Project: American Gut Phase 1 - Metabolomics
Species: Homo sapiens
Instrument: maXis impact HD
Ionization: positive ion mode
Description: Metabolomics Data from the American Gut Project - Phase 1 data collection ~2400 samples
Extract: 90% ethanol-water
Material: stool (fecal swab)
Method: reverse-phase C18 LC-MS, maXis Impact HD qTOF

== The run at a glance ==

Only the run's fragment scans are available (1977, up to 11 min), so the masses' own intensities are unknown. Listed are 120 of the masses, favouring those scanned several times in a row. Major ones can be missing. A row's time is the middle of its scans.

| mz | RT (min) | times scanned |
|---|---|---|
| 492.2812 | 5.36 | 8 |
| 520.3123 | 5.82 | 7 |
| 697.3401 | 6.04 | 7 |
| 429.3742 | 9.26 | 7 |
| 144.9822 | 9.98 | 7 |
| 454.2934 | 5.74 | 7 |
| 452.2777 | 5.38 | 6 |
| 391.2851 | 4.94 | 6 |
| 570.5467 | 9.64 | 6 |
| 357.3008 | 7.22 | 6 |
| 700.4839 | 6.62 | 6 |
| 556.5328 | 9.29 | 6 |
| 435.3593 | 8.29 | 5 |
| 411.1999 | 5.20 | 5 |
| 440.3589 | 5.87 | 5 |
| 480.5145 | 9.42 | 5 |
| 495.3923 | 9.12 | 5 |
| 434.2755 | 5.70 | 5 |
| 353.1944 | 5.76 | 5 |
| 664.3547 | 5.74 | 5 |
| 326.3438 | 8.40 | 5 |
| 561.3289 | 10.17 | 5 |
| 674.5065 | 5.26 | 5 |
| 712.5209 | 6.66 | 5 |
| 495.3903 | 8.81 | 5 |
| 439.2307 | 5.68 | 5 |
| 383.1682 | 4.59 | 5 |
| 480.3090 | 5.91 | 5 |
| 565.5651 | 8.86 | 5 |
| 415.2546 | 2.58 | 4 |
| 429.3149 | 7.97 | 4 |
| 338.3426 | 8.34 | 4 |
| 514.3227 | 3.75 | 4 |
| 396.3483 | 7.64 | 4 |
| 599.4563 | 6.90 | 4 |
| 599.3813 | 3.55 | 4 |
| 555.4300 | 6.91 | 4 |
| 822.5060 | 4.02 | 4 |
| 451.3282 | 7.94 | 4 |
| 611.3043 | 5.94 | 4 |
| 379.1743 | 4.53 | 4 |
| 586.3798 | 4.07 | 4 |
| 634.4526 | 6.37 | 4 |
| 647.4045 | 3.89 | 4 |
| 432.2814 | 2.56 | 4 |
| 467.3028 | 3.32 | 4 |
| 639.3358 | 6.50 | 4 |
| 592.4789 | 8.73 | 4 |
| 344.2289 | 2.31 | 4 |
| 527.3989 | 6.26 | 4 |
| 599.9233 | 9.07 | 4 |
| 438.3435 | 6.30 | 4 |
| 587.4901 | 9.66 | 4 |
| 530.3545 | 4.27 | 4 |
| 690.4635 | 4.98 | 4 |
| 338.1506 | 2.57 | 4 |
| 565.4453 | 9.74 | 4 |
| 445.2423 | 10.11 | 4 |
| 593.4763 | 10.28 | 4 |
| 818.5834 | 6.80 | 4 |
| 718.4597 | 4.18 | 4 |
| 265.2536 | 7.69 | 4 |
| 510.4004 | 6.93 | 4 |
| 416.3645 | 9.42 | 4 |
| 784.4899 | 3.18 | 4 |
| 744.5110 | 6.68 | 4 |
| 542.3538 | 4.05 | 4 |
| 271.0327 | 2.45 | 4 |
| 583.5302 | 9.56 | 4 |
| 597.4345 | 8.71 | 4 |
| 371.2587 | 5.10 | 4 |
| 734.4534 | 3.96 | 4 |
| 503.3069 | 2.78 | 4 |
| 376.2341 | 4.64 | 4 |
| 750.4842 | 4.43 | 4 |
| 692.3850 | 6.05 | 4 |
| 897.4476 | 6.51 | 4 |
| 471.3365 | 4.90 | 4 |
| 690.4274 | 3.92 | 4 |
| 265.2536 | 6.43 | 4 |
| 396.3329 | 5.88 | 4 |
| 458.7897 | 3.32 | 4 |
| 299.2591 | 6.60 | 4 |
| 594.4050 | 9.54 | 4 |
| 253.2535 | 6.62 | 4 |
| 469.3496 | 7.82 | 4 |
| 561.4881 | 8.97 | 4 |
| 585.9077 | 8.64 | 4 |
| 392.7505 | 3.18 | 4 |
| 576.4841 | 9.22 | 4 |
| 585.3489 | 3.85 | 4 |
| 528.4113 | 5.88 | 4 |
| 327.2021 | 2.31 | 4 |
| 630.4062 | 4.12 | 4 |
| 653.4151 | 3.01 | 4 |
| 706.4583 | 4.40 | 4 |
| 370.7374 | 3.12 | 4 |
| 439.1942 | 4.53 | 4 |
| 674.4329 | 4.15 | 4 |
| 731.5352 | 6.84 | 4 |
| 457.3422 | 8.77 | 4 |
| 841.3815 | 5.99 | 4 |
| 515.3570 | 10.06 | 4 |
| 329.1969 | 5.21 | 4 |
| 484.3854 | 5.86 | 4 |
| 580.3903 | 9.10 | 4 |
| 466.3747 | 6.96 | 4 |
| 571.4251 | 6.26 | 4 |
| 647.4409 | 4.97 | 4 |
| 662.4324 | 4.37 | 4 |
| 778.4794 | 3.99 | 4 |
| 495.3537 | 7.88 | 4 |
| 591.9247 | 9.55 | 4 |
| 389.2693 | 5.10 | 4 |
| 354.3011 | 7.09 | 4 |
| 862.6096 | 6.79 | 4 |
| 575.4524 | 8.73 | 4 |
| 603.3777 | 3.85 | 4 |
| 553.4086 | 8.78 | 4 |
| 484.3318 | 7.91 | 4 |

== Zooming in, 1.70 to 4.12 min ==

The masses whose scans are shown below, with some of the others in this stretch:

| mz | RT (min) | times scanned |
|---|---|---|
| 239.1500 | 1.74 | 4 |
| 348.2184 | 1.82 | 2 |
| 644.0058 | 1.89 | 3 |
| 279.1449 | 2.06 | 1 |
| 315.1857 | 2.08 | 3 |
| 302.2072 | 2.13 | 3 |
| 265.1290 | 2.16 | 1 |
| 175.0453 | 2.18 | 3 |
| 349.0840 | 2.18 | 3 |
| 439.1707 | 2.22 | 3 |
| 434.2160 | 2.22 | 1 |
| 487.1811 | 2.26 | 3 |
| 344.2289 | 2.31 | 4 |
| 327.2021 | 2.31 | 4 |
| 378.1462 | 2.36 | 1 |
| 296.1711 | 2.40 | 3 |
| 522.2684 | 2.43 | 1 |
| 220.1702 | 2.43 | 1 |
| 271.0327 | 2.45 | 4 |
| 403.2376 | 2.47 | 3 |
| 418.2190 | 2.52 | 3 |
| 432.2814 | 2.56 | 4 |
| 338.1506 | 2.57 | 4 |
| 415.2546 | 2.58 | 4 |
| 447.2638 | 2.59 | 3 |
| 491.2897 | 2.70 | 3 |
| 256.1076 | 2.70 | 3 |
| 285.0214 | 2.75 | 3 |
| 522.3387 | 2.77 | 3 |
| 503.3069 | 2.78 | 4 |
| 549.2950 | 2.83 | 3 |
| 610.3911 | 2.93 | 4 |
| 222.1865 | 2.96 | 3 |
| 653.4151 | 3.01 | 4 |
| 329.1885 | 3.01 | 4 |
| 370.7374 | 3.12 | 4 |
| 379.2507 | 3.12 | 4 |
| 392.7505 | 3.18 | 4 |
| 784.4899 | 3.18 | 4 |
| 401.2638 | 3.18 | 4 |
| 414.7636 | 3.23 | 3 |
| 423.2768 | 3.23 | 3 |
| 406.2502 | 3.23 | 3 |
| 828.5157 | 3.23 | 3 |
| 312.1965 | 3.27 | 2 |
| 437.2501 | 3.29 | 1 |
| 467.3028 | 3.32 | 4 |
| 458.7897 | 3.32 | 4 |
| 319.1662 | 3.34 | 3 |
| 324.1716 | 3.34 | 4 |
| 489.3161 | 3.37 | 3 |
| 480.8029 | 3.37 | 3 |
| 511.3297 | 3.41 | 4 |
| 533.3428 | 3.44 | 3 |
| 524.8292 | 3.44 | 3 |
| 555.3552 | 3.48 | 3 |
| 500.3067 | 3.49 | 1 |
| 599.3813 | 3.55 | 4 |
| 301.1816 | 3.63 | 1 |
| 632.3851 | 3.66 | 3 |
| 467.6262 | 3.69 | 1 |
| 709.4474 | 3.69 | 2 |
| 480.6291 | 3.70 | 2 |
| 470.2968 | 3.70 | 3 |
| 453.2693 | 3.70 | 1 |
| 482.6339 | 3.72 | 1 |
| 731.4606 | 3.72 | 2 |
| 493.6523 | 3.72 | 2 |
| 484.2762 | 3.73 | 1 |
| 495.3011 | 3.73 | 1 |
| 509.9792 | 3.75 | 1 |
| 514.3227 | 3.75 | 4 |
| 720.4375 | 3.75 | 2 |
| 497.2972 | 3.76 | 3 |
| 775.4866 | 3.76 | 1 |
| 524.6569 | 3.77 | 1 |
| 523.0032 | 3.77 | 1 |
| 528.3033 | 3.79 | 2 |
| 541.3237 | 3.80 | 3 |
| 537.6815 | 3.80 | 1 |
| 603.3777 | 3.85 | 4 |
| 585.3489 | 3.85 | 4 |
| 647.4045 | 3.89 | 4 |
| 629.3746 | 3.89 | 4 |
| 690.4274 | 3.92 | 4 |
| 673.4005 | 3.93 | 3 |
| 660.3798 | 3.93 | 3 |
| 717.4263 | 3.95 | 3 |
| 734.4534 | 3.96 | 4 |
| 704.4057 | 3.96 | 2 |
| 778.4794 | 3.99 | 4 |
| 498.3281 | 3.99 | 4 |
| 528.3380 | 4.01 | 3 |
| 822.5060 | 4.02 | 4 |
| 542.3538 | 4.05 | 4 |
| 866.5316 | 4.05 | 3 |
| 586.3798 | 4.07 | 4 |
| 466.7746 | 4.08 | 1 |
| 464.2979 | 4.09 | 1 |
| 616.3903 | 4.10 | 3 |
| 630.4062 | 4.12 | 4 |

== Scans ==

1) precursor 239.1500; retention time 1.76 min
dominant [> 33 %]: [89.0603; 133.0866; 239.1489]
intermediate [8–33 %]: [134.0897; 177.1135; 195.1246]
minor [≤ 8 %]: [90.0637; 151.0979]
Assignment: Likely pentaethylene glycol, OCCOCCOCCOCCOCCO (C10H22O6, [M+H]+). Estimated probability 0.75.
Annotated peaks: m/z 89.0603 C4H9O2+ from *CCOCCO; m/z 151.0979 C6H15O4+ from *OCCOCCOCCO; m/z 177.1135 C8H17O4+ from *CCOCCOCCOCCO; m/z 195.1246 C8H19O5+ loss of C2H4O; m/z 239.1489 C10H23O6+ precursor
Ranked candidates for C10H22O6 [M+H]+: pentaethylene glycol, OCCOCCOCCOCCOCCO (0.75); none of these (0.25)

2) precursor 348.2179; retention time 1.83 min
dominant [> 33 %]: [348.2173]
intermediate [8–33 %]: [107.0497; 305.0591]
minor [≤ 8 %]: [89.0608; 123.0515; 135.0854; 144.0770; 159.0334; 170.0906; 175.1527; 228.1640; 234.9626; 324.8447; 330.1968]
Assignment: By mass alone: 144.0770 C5H10N3O2+, 89.0608 C4H9O2+. Often a marker: 89.0608 (polyethylene glycol unit); isomers are possible.

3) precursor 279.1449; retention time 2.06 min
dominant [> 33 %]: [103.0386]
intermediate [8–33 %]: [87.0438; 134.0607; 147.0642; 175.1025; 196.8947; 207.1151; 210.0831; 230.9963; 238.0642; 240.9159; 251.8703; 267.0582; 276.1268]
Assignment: Best ion formula, uncertain: C12H23O7+. This scan alone may not settle the call.

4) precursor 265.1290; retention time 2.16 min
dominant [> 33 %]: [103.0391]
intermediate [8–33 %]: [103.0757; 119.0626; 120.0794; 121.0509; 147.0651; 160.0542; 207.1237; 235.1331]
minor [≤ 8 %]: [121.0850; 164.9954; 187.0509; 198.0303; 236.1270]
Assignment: Best ion formula, uncertain: C11H21O7+. Estimated probability 0.75.
Annotated peaks: m/z 103.0391 C4H7O3+; m/z 103.0757 C5H11O2+; m/z 121.0509 C4H9O4+; m/z 147.0651 C6H11O4+; m/z 207.1237 C9H19O5+ loss of C2H2O2
Ranked candidates for C11H20O7 [M+H]+: 1,3,6,9,12,15-hexaoxacycloheptadecan-4-one, O=C1COCCOCCOCCOCCOCO1 (0.23); O=C1COCOCCOCCOCCOCCO1 (in silico) (0.04); none of these (0.73)

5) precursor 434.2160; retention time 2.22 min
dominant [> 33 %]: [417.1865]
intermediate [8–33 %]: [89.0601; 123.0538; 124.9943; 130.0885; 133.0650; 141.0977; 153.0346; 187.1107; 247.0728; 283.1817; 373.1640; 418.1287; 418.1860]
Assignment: By mass alone: 89.0601 C4H9O2+.

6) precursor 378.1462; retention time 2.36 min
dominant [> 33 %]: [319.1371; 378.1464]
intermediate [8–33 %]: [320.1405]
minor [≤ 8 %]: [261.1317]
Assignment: Best ion formula, uncertain: C14H26NaO10+. What was isolated is the M+1 isotope of that ion. Estimated probability 0.89.

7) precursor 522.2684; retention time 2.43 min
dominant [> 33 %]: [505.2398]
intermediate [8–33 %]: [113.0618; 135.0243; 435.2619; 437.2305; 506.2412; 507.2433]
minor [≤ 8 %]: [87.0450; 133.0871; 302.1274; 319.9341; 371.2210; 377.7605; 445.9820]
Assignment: By mass alone: 87.0450 C4H7O2+.

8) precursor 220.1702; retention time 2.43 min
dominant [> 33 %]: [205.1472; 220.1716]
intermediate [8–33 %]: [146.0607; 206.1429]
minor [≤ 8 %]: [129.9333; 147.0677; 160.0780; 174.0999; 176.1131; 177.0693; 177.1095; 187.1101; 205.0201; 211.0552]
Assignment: Formula candidates: C14H22NO+ 0.10.

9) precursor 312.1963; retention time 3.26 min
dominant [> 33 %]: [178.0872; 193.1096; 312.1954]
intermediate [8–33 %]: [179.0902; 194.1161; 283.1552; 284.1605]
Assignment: Formula candidates: C20H26NO2+ 0.95. If right, neutral C20H25NO2, [M+H]+.

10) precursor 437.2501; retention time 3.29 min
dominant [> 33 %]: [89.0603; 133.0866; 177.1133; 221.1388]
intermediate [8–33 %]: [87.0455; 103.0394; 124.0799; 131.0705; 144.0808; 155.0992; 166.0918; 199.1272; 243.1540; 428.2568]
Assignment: By mass alone: 144.0808 C10H10N+, 103.0394 C4H7O3+, 89.0603 C4H9O2+, 87.0455 C4H7O2+. Often a marker: 89.0603 (polyethylene glycol unit); isomers are possible.

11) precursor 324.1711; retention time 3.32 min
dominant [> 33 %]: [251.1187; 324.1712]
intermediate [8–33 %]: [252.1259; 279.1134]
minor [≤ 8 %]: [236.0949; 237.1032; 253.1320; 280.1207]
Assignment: [M+H]+ of C19H21N3O2; a weak lead is COc1ccc(-c2nc3ccc(C)cn3c2CC(=O)N(C)C)cc1 or something close to it. Estimated probability 0.52. Class: Azoles.
Annotated peaks: m/z 237.1032 C15H13N2O+ loss of C4H9NO; m/z 251.1187 C16H15N2O+ loss of C3H7NO; m/z 252.1259 C16H16N2O+•; m/z 279.1134 C17H15N2O2+ loss of C2H7N; m/z 324.1712 C19H22N3O2+ precursor
Ranked candidates for C19H21N3O2 [M+H]+: COc1ccc(-c2nc3ccc(C)cn3c2CC(=O)N(C)C)cc1 (0.13); Cc1ccc(-c2[nH]c3cc(=O)c(C)cn3c2CC(=O)N(C)C)cc1 (0.06); Cc1ccc(-c2nc3c(O)cc(C)cn3c2CC(=O)N(C)C)cc1 (0.05); none of these (0.76)

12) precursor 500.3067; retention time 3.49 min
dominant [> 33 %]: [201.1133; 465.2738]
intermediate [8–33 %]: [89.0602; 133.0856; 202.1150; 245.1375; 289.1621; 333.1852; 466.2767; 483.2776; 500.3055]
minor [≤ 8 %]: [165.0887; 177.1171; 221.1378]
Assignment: Mass differences fit H2O + NH3 to 465.2738. By mass alone: 89.0602 C4H9O2+. Often a marker: 89.0602 (polyethylene glycol unit); isomers are possible.

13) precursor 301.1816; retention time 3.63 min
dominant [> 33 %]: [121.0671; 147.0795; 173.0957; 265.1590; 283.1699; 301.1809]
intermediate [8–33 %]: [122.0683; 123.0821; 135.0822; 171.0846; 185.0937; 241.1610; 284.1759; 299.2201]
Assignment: Best ion formula, uncertain: C19H25O3+. This scan alone may not settle the call.

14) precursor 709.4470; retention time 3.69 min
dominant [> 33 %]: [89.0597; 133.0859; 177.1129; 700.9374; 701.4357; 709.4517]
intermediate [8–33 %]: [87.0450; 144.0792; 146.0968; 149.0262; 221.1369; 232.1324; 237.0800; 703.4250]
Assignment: Best ion formula, uncertain: C34H65N2O13+. This ion alone may not settle the call. Estimated probability 0.73.
Annotated peaks: m/z 87.0450 C4H7O2+; m/z 89.0597 C4H9O2+; m/z 146.0968 C10H12N+; m/z 177.1129 C8H17O4+; m/z 237.0800 C15H11NO2+•

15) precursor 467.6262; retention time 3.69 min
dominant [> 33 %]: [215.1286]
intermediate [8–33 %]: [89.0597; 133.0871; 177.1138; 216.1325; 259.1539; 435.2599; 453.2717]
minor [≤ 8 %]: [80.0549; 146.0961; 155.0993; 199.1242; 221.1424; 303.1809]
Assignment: By mass alone: 89.0597 C4H9O2+. Often a marker: 89.0597 (polyethylene glycol unit); isomers are possible.

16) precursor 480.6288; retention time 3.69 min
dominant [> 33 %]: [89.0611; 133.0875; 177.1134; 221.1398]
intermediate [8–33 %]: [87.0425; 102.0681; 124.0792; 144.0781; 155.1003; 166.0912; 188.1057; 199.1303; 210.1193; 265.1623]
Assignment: By mass alone: 89.0611 C4H9O2+. Often a marker: 89.0611 (polyethylene glycol unit); isomers are possible.

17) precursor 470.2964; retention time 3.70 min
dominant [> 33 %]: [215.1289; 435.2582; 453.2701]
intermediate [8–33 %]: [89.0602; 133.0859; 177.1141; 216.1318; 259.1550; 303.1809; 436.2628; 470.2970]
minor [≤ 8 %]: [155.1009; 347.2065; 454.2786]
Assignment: Ion C21H44NO10+, likely [M+NH4]+ of C21H40O10; structure open. Estimated probability 0.90.
Annotated peaks: m/z 89.0602 C4H9O2+; m/z 215.1289 C11H19O4+; m/z 435.2582 C21H39O9+ loss of H2O + NH3; m/z 453.2701 C21H41O10+ loss of NH3; m/z 470.2970 C21H44NO10+ precursor
Ranked candidates for C21H40O10 [M+NH4]+: O=C(O)CCCCCCCC(=O)OCCOCCOCCOCCOCCOCCO (in silico) (0.17); none of these (0.83)

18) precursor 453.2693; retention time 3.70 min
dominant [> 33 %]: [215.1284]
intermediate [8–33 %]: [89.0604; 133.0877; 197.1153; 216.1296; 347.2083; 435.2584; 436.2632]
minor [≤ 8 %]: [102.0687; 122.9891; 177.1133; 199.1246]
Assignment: Appears at about the same time as scan 17, and together they fit one molecule, C21H40O10, as [M+NH4]+ there and [M+H]+ here. That would make the ion C21H41O10+.
Annotated peaks: m/z 89.0604 C4H9O2+; m/z 177.1133 C8H17O4+; m/z 215.1284 C11H19O4+; m/z 347.2083 C17H31O7+; m/z 435.2584 C21H39O9+ loss of H2O
Ranked candidates for C21H40O10 [M+H]+: O=C(O)CCCCCCCC(=O)OCCOCCOCCOCCOCCOCCO (in silico) (0.20); none of these (0.80)

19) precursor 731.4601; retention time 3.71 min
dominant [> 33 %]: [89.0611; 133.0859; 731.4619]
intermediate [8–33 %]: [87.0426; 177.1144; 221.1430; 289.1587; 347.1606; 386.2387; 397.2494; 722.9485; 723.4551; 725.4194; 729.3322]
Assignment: Best ion formula, uncertain: C38H67O13+. This scan alone may not settle the call.

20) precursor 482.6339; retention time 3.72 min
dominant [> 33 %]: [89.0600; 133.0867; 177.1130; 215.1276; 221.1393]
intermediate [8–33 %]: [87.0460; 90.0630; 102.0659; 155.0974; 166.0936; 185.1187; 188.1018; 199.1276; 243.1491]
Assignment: By mass alone: 102.0659 C3H8N3O+, 89.0600 C4H9O2+. Often a marker: 89.0600 (polyethylene glycol unit); isomers are possible.

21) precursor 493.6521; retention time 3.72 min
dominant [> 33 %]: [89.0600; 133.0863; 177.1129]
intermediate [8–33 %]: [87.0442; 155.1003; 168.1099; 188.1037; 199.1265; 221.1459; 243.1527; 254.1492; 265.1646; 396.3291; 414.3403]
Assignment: By mass alone: 89.0600 C4H9O2+, 87.0442 C4H7O2+. Often a marker: 89.0600 (polyethylene glycol unit); isomers are possible.

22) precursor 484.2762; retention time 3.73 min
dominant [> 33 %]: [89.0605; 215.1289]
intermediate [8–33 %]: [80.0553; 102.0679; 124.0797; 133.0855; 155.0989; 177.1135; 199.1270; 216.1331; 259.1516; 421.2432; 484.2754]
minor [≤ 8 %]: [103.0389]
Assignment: By mass alone: 103.0389 C4H7O3+, 89.0605 C4H9O2+. Often a marker: 89.0605 (polyethylene glycol unit); isomers are possible.

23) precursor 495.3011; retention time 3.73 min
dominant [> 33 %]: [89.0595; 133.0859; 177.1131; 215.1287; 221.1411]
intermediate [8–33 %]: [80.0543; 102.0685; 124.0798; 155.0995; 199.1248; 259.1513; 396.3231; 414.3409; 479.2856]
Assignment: By mass alone: 89.0595 C4H9O2+. Often a marker: 89.0595 (polyethylene glycol unit); isomers are possible.

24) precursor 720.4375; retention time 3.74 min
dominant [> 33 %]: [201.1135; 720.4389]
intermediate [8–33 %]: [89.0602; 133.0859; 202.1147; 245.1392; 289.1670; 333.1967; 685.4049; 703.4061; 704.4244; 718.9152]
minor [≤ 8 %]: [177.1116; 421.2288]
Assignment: Ion C32H66NO16+, likely [M+NH4]+ of C32H62O16; structure open. Estimated probability 0.83.
Annotated peaks: m/z 89.0602 C4H9O2+; m/z 201.1135 C10H17O4+; m/z 245.1392 C12H21O5+; m/z 289.1670 C14H25O6+; m/z 685.4049 C32H61O15+ loss of H2O + NH3; m/z 720.4389 C32H66NO16+ precursor
Ranked candidates for C32H62O16 [M+NH4]+: O=C(CCCCCCC(=O)OCCOCCOCCOCCOCCOCCO)OCCOCCOCCOCCOCCOCCO (in silico) (0.08); O=C(O)CCCCCCC(=O)OCCOCCOCCOCCOCCOCCOCCOCCOCCOCCOCCOCCO (in silico) (0.08); none of these (0.84)

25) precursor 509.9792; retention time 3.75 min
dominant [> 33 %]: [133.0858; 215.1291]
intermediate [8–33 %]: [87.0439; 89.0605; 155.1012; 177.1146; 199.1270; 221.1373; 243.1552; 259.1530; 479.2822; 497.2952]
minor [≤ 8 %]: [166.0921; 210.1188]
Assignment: By mass alone: 89.0605 C4H9O2+, 87.0439 C4H7O2+. Often a marker: 89.0605 (polyethylene glycol unit); isomers are possible.

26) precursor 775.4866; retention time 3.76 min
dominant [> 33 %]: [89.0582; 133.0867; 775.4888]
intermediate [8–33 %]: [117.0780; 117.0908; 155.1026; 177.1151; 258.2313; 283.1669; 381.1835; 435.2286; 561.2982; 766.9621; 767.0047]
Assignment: No confident match or formula.

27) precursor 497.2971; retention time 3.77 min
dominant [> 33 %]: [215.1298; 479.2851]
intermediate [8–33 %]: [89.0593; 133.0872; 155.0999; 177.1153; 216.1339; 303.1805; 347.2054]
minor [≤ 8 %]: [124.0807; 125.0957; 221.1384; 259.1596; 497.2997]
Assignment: Ion C23H45O11+, likely [M+H]+ of C23H44O11; structure open. This scan alone may not settle the call. Estimated probability 0.81.
Annotated peaks: m/z 89.0593 C4H9O2+; m/z 125.0957 C8H13O+; m/z 215.1298 C11H19O4+; m/z 221.1384 C10H21O5+; m/z 303.1805 C15H27O6+; m/z 479.2851 C23H43O10+ loss of H2O; m/z 497.2997 C23H45O11+ precursor
Ranked candidates for C23H44O11 [M+H]+: O=C(O)CCCCCCCC(=O)OCCOCCOCCOCCOCCOCCOCCO (in silico) (0.14); none of these (0.86)

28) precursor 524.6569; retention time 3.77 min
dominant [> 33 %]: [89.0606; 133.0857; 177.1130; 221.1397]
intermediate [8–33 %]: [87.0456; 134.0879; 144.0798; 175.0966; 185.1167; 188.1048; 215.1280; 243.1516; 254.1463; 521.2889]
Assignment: By mass alone: 89.0606 C4H9O2+. Often a marker: 89.0606 (polyethylene glycol unit); isomers are possible.

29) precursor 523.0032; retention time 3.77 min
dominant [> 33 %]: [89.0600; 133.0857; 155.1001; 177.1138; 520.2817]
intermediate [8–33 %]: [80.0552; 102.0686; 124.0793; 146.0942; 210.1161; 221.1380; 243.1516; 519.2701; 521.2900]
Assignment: By mass alone: 89.0600 C4H9O2+. Often a marker: 89.0600 (polyethylene glycol unit); isomers are possible.

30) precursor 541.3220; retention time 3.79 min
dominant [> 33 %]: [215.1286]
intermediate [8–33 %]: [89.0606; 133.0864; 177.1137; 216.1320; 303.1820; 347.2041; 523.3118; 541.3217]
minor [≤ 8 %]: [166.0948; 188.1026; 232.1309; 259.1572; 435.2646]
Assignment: Best ion formula, uncertain: C25H49O12+. Estimated probability 0.71.
Annotated peaks: m/z 89.0606 C4H9O2+; m/z 177.1137 C8H17O4+; m/z 215.1286 C11H19O4+; m/z 303.1820 C15H27O6+; m/z 523.3118 C25H47O11+ loss of H2O; m/z 541.3217 C25H49O12+ precursor
Ranked candidates for C25H48O12 [M+H]+: O=C(O)CCCCCCCC(=O)OCCOCCOCCOCCOCCOCCOCCOCCO (in silico) (0.17); none of these (0.83)

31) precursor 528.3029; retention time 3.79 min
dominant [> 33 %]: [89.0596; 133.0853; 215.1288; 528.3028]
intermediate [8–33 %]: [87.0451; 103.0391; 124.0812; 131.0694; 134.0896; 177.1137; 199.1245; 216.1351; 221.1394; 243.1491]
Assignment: By mass alone: 103.0391 C4H7O3+, 89.0596 C4H9O2+, 87.0451 C4H7O2+. Often a marker: 89.0596 (polyethylene glycol unit); isomers are possible.

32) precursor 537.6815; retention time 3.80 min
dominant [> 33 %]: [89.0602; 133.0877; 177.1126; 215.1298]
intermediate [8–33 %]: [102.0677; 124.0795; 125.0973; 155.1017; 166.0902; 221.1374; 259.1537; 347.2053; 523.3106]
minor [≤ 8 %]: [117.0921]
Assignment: By mass alone: 125.0973 C8H13O+, 117.0921 C6H13O2+, 89.0602 C4H9O2+. Often a marker: 89.0602 (polyethylene glycol unit); isomers are possible.

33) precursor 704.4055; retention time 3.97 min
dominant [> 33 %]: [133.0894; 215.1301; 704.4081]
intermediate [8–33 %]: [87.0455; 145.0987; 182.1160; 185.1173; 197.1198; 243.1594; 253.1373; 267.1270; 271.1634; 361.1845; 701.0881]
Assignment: By mass alone: 87.0455 C4H7O2+.

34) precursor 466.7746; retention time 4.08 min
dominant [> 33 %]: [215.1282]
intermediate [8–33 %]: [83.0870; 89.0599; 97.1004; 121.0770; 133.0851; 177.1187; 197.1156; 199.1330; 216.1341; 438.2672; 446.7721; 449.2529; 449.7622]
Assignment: Mass differences fit HF to 446.7721. By mass alone: 89.0599 C4H9O2+. Often a marker: 89.0599 (polyethylene glycol unit); isomers are possible.

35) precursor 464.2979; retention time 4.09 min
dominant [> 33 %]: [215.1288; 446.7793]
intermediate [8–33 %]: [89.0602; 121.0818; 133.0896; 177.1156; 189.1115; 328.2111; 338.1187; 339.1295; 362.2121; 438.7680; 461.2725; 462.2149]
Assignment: Best ion formula, uncertain: C26H42NO6+. This scan alone may not settle the call.

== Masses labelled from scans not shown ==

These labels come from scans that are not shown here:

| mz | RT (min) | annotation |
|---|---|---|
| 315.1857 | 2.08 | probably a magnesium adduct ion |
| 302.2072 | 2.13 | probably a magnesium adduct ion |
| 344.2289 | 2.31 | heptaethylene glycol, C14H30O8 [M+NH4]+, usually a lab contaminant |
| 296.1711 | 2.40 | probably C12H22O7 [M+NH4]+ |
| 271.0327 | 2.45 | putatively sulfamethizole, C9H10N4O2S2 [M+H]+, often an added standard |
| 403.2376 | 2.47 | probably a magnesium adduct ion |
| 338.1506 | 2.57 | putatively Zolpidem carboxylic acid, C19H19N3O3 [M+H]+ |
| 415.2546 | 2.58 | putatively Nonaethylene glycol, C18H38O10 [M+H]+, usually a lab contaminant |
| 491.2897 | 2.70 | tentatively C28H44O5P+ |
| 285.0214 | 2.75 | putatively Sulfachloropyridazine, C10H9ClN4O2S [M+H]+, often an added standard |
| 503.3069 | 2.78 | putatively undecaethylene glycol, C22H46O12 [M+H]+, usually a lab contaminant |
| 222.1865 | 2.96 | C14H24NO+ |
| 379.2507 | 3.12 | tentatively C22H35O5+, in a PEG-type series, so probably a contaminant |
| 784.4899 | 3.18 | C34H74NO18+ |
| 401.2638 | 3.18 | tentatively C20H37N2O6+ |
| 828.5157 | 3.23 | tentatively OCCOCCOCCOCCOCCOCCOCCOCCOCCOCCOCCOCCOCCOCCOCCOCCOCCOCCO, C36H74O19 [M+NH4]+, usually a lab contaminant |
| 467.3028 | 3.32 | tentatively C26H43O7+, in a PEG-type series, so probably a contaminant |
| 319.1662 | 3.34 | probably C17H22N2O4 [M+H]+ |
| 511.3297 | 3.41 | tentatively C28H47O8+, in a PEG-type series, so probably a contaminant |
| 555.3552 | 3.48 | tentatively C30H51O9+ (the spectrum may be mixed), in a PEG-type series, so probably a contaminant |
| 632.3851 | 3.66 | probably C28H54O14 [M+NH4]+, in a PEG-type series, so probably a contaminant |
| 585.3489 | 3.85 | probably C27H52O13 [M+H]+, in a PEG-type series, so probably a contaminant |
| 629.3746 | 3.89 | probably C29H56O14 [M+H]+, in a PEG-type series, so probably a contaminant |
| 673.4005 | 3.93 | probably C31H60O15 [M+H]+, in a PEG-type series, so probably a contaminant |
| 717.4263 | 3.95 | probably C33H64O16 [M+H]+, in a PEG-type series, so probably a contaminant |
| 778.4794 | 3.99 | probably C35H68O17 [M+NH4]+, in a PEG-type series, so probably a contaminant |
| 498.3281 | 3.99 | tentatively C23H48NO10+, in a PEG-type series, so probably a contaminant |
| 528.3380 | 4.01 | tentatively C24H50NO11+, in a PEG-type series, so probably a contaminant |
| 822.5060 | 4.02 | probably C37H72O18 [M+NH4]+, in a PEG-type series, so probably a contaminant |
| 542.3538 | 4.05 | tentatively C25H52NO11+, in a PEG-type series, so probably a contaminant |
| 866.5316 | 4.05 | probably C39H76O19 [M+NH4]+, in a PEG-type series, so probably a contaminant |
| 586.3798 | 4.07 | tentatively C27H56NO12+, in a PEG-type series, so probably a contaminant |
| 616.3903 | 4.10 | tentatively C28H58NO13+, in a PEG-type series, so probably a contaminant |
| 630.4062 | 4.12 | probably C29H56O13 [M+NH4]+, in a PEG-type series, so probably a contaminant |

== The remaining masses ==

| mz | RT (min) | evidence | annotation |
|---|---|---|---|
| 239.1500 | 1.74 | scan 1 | likely pentaethylene glycol, C10H22O6 [M+H]+, usually a lab contaminant |
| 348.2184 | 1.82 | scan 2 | no label |
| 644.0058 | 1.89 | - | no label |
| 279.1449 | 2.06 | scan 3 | tentatively C12H23O7+ |
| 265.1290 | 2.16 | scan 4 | tentatively C11H21O7+ |
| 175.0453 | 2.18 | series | probably an ethoxylated polymer, in a series with steps of C2H4O |
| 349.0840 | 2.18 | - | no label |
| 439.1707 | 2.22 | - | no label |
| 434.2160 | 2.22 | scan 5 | no label |
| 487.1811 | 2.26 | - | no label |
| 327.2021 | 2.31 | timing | probably [M+H]+ of the molecule that gives 344.2289 (heptaethylene glycol), usually a lab contaminant |
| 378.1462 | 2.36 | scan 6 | perhaps an isotope peak of C14H26NaO10+ |
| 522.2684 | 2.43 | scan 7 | no label |
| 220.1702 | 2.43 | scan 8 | no label |
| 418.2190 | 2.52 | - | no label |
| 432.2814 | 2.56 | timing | probably [M+NH4]+ of the molecule that gives 415.2546 (putatively Nonaethylene glycol), usually a lab contaminant |
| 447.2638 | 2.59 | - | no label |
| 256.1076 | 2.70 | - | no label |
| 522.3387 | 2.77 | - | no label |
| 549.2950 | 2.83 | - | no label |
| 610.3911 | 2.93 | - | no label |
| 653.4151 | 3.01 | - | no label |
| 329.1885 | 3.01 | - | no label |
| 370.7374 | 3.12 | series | probably an ethoxylated polymer, in a series with steps of C2H4O |
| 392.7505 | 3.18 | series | probably an ethoxylated polymer, in a series with steps of C2H4O |
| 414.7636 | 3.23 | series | probably an ethoxylated polymer, in a series with steps of C2H4O |
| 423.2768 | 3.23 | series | probably an ethoxylated polymer, in a series with steps of C2H4O |
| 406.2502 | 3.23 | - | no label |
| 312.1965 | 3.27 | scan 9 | no label |
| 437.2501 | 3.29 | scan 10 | no label |
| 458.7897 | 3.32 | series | probably an ethoxylated polymer, in a series with steps of C2H4O |
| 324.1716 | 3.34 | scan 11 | tentatively COc1ccc(-c2nc3ccc(C)cn3c2CC(=O)N(C)C)cc1 or an isomer, C19H21N3O2 [M+H]+ |
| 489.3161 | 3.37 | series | probably an ethoxylated polymer, in a series with steps of C2H4O |
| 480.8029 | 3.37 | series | probably an ethoxylated polymer, in a series with steps of C2H4O |
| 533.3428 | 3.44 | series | probably an ethoxylated polymer, in a series with steps of C2H4O |
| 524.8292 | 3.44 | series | probably an ethoxylated polymer, in a series with steps of C2H4O |
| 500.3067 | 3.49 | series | probably an ethoxylated polymer, in a series with steps of C2H4O |
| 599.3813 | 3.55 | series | probably an ethoxylated polymer, in a series with steps of C2H4O |
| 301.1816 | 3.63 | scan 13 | tentatively C19H25O3+ |
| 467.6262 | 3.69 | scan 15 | no label |
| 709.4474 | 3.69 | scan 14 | tentatively C34H65N2O13+ |
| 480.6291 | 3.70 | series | probably an ethoxylated polymer, in a series with steps of C2H4O |
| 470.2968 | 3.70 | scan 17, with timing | probably [M+NH4]+ of the molecule that gives 453.2693 (C21H40O10), in a PEG-type series, so probably a contaminant |
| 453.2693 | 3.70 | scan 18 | probably C21H40O10 [M+H]+, in a PEG-type series, so probably a contaminant |
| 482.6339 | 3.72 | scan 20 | no label |
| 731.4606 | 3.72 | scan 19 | tentatively C38H67O13+, in a PEG-type series, so probably a contaminant |
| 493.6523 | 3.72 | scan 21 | no label |
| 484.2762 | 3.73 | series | probably an ethoxylated polymer, in a series with steps of C2H4O |
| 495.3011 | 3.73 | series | probably an ethoxylated polymer, in a series with steps of C2H4O |
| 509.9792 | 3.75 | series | probably an ethoxylated polymer, in a series with steps of C2H4O |
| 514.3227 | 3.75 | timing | probably [M+NH4]+ of the molecule that gives 497.2972 (C23H44O11), in a PEG-type series, so probably a contaminant |
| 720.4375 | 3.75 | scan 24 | probably C32H62O16 [M+NH4]+, in a PEG-type series, so probably a contaminant |
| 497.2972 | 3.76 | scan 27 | probably C23H44O11 [M+H]+, in a PEG-type series, so probably a contaminant |
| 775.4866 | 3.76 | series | probably an ethoxylated polymer, in a series with steps of C2H4O |
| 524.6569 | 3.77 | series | probably an ethoxylated polymer, in a series with steps of C2H4O |
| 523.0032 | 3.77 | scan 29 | no label |
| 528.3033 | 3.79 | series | probably an ethoxylated polymer, in a series with steps of C2H4O |
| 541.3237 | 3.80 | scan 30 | tentatively C25H49O12+, in a PEG-type series, so probably a contaminant |
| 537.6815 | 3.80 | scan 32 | no label |
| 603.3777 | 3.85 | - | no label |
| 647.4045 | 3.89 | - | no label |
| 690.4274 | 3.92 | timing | probably [M+NH4]+ of the molecule that gives 673.4005 (C31H60O15), in a PEG-type series, so probably a contaminant |
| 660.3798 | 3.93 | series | probably an ethoxylated polymer, in a series with steps of C2H4O |
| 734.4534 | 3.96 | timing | probably [M+NH4]+ of the molecule that gives 717.4263 (C33H64O16), in a PEG-type series, so probably a contaminant |
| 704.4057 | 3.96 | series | probably an ethoxylated polymer, in a series with steps of C2H4O |
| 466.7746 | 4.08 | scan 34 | no label |
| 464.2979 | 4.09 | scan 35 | tentatively C26H42NO6+ |

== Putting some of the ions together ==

- At 2.31 min, 2 masses probably come from one molecule, heptaethylene glycol (C14H30O8), usually a lab contaminant: 344.2289 [M+NH4]+ and 327.2021 [M+H]+.
- At 2.58 min, 2 masses probably come from one molecule, putatively Nonaethylene glycol (C18H38O10), usually a lab contaminant: 415.2546 [M+H]+ and 432.2814 [M+NH4]+.
- At 3.70 min, 2 masses probably come from one molecule, C21H40O10, in a PEG-type series, so probably a contaminant: 453.2693 [M+H]+ and 470.2968 [M+NH4]+.
- At 3.76 min, 2 masses probably come from one molecule, C23H44O11, in a PEG-type series, so probably a contaminant: 497.2972 [M+H]+ and 514.3227 [M+NH4]+.
- At 3.93 min, 2 masses probably come from one molecule, C31H60O15, in a PEG-type series, so probably a contaminant: 673.4005 [M+H]+ and 690.4274 [M+NH4]+.
- At 3.95 min, 2 masses probably come from one molecule, C33H64O16, in a PEG-type series, so probably a contaminant: 717.4263 [M+H]+ and 734.4534 [M+NH4]+.